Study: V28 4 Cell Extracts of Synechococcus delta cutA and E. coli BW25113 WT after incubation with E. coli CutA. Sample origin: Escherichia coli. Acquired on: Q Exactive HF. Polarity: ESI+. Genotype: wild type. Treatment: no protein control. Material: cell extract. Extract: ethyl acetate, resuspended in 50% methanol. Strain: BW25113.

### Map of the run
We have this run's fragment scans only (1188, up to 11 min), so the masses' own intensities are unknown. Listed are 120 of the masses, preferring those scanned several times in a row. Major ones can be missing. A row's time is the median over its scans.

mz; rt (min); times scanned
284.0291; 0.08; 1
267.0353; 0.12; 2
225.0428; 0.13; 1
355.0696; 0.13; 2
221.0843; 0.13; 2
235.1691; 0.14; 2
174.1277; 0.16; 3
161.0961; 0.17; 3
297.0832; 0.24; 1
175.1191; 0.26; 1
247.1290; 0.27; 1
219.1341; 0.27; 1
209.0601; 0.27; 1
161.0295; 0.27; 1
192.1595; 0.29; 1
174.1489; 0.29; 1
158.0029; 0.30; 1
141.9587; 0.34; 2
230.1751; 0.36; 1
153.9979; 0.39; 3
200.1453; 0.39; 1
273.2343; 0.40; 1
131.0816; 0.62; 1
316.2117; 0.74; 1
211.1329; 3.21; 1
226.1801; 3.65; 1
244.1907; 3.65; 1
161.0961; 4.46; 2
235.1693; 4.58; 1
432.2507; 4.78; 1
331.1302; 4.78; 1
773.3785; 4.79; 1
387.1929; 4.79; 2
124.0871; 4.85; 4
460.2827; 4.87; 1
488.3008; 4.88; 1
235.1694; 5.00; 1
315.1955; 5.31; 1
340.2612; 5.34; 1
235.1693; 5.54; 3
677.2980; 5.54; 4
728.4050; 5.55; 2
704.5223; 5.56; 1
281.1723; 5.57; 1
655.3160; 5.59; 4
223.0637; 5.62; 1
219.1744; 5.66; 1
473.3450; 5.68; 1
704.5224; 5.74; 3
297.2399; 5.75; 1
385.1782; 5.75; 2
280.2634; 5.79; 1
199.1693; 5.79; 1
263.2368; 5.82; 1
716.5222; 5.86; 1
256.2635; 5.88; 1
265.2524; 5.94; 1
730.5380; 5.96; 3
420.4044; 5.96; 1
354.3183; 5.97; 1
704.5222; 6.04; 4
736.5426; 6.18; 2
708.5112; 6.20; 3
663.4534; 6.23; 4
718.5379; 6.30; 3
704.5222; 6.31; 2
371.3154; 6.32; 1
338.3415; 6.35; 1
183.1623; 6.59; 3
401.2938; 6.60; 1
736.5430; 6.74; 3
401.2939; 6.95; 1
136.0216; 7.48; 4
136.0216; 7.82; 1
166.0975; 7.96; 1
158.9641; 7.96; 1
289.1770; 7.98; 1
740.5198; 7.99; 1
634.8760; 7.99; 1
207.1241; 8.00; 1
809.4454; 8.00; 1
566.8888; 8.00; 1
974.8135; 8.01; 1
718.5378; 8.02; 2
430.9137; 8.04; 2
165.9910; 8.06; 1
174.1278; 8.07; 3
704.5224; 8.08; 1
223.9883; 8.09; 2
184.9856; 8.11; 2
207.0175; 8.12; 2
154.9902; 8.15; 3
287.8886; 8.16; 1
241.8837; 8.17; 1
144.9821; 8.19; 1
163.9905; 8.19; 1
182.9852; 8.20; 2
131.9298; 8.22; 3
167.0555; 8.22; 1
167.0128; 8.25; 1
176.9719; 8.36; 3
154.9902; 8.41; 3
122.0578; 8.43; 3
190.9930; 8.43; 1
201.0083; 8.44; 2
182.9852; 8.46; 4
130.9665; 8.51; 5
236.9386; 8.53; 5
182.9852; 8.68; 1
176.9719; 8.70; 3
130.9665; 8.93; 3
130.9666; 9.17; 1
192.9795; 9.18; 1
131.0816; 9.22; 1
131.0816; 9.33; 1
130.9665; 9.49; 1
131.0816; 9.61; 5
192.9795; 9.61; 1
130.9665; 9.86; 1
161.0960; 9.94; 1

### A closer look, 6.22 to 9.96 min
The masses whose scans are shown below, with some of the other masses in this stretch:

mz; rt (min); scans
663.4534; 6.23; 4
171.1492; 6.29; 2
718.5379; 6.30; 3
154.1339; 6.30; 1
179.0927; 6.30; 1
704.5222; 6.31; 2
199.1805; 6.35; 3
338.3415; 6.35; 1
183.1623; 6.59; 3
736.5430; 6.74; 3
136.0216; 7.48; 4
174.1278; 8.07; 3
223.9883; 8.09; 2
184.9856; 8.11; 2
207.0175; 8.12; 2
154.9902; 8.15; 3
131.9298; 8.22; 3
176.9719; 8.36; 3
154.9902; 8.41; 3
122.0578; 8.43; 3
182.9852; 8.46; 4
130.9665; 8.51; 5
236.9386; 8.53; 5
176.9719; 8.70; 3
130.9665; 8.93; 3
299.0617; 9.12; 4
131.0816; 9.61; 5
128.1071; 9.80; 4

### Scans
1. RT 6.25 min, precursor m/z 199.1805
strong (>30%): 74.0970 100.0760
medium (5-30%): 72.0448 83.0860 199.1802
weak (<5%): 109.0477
C11H23N2O+; most likely C11H22N2O as [M+H]+. No structure assigned. Likely class: Organic carbonic acids and derivatives.
Peak assignments: 72.0448 C3H6NO+ | 74.0970 C4H12N+ | 83.0860 C6H11+ | 100.0760 C5H10NO+ (C6H13N lost) | 199.1802 precursor
Possible structures for C11H22N2O [M+H]+ (probability): 3-cyclohexyl-1,1-diethylurea, CCN(CC)C(=O)NC1CCCCC1: 20% | none of these: 80%

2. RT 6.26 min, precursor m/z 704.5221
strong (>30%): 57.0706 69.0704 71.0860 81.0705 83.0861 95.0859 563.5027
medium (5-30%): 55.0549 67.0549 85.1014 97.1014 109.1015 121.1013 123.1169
Level 3: PE 33:1 | C38H74NO8P | [M+H]+. Only the total of carbons and double bonds is known.
Peak assignments: 55.0549 C4H7+ | 57.0706 C4H9+ | 67.0549 C5H7+ | 69.0704 C5H9+ | 71.0860 C5H11+ | 81.0705 C6H9+ | 83.0861 C6H11+ | 85.1014 C6H13+ | 95.0859 C7H11+ | 97.1014 C7H13+ | 109.1015 C8H13+ | 121.1013 C9H13+ | 123.1169 C9H15+ | 563.5027 C36H67O4+

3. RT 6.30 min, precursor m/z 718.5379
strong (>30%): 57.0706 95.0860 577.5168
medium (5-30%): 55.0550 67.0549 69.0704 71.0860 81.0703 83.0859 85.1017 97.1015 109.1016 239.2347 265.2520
PE 34:1, C39H76NO8P, [M+H]+; phosphatidylethanolamine by its class-specific fragments.
Peak assignments: 55.0550 C4H7+ | 57.0706 C4H9+ | 67.0549 C5H7+ | 69.0704 C5H9+ | 71.0860 C5H11+ | 81.0703 C6H9+ | 83.0859 C6H11+ | 85.1017 C6H13+ | 95.0860 C7H11+ | 97.1015 C7H13+ | 109.1016 C8H13+

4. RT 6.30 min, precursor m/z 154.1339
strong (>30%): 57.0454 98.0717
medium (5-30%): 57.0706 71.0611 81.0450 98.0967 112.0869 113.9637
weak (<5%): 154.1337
C8H16N3+; most likely C8H15N3 as [M+H]+. No structure assigned.
Peak assignments: 57.0454 C2H5N2+ (C6H11N lost) | 57.0706 C4H9+ (C4H7N3 lost) | 71.0611 C3H7N2+ (C5H9N lost) | 81.0450 C4H5N2+ (C4H11N lost) | 98.0717 C4H8N3+ (C4H8 lost) | 98.0967 C6H12N+ (C2H4N2 lost) | 112.0869 C5H10N3+ (C3H6 lost) | 154.1337 precursor

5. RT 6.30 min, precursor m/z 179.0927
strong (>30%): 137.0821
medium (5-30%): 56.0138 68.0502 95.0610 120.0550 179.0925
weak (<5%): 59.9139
C8H11N4O+; most likely C8H10N4O as [M+H]+. No structure assigned.
Peak assignments: 56.0138 C2H2NO+ | 68.0502 C4H6N+ | 95.0610 C5H7N2+ (C3H4N2O lost) | 120.0550 C6H6N3+ (C2H5NO lost) | 137.0821 C6H9N4+ (C2H2O lost) | 179.0925 precursor

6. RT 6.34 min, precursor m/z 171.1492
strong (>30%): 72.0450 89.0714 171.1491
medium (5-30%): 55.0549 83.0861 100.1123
C9H19N2O+; most likely C9H18N2O as [M+H]+. No structure assigned.
Peak assignments: 55.0549 C4H7+ | 72.0450 C3H6NO+ (C6H13N lost) | 83.0861 C6H11+ (C3H8N2O lost) | 89.0714 C3H9N2O+ (C6H10 lost) | 100.1123 C6H14N+ (C3H5NO lost) | 171.1491 precursor
Possible structures for C9H18N2O [M+H]+ (probability): 3-Cyclohexyl-1,1-dimethylurea, CN(C)C(=O)NC1CCCCC1: 28% | none of these: 72%

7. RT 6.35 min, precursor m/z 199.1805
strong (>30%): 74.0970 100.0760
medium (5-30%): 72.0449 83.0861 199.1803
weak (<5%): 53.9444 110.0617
C11H23N2O+; most likely C11H22N2O as [M+H]+. No structure assigned. Likely class: Organic carbonic acids and derivatives.
Peak assignments: 72.0449 C3H6NO+ | 74.0970 C4H12N+ | 83.0861 C6H11+ | 100.0760 C5H10NO+ (C6H13N lost) | 199.1803 precursor
Possible structures for C11H22N2O [M+H]+ (probability): 3-cyclohexyl-1,1-diethylurea, CCN(CC)C(=O)NC1CCCCC1: 20% | none of these: 80%

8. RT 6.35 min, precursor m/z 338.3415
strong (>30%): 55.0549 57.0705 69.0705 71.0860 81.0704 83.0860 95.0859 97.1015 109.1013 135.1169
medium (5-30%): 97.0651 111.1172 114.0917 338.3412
C22H44NO+; most likely C22H43NO as [M+H]+. No structure assigned. Likely class: Fatty Acyls.
Peak assignments: 55.0549 C4H7+ | 57.0705 C4H9+ | 69.0705 C5H9+ | 71.0860 C5H11+ | 81.0704 C6H9+ | 83.0860 C6H11+ | 95.0859 C7H11+ | 97.0651 C6H9O+ | 97.1015 C7H13+ | 109.1013 C8H13+ | 111.1172 C8H15+ | 114.0917 C6H12NO+ | 135.1169 C10H15+ | 338.3412 precursor

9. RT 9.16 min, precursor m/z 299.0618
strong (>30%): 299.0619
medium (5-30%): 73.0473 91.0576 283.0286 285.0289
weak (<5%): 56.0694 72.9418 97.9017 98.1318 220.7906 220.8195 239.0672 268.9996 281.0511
Likely metal adduct ion.

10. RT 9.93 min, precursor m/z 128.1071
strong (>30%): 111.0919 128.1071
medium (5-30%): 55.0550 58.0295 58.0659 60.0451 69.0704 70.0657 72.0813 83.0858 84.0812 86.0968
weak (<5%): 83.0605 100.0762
Composition C7H14NO+; not identified further.
Peak assignments: 55.0550 C4H7+ (C3H7NO lost) | 58.0295 C2H4NO+ (C5H10 lost) | 58.0659 C3H8N+ (C4H6O lost) | 60.0451 C2H6NO+ (C5H8 lost) | 69.0704 C5H9+ (C2H5NO lost) | 70.0657 C4H8N+ (C3H6O lost) | 72.0813 C4H10N+ (C3H4O lost) | 83.0858 C6H11+ (CH3NO lost) | 84.0812 C5H10N+ (C2H4O lost) | 86.0968 C5H12N+ (C2H2O lost) | 100.0762 C5H10NO+ (C2H4 lost) | 128.1071 precursor

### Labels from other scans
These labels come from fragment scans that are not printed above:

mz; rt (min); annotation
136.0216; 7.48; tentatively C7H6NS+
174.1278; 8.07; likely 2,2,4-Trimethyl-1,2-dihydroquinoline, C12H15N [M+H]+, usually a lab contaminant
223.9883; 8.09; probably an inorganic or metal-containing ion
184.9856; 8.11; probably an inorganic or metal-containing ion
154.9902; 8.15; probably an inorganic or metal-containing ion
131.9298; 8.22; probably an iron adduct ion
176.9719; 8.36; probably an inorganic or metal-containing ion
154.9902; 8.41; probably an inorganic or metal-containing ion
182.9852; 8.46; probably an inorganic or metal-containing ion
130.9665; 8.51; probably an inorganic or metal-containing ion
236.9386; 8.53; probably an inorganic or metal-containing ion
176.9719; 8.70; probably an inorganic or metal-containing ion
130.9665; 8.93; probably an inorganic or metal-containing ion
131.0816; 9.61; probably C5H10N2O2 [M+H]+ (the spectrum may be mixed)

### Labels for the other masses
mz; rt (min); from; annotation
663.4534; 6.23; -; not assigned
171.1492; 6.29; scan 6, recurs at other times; probably C9H18N2O [M+H]+ (perhaps background, or a peak's tail)
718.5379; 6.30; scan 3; PE 34:1, C39H76NO8P [M+H]+
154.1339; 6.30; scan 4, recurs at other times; probably C8H15N3 [M+H]+ (perhaps background, or a peak's tail)
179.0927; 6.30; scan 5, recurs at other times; probably C8H10N4O [M+H]+ (perhaps background, or a peak's tail)
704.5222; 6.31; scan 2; PE 33:1, C38H74NO8P [M+H]+
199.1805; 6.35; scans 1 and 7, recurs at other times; probably C11H22N2O [M+H]+ (perhaps background, or a peak's tail)
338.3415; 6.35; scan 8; probably C22H43NO [M+H]+
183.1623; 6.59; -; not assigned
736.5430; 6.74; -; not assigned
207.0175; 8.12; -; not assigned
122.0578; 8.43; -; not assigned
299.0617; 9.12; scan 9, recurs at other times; probably a metal adduct ion (perhaps background, or a peak's tail)
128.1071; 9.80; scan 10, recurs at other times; C7H14NO+ (perhaps background, or a peak's tail)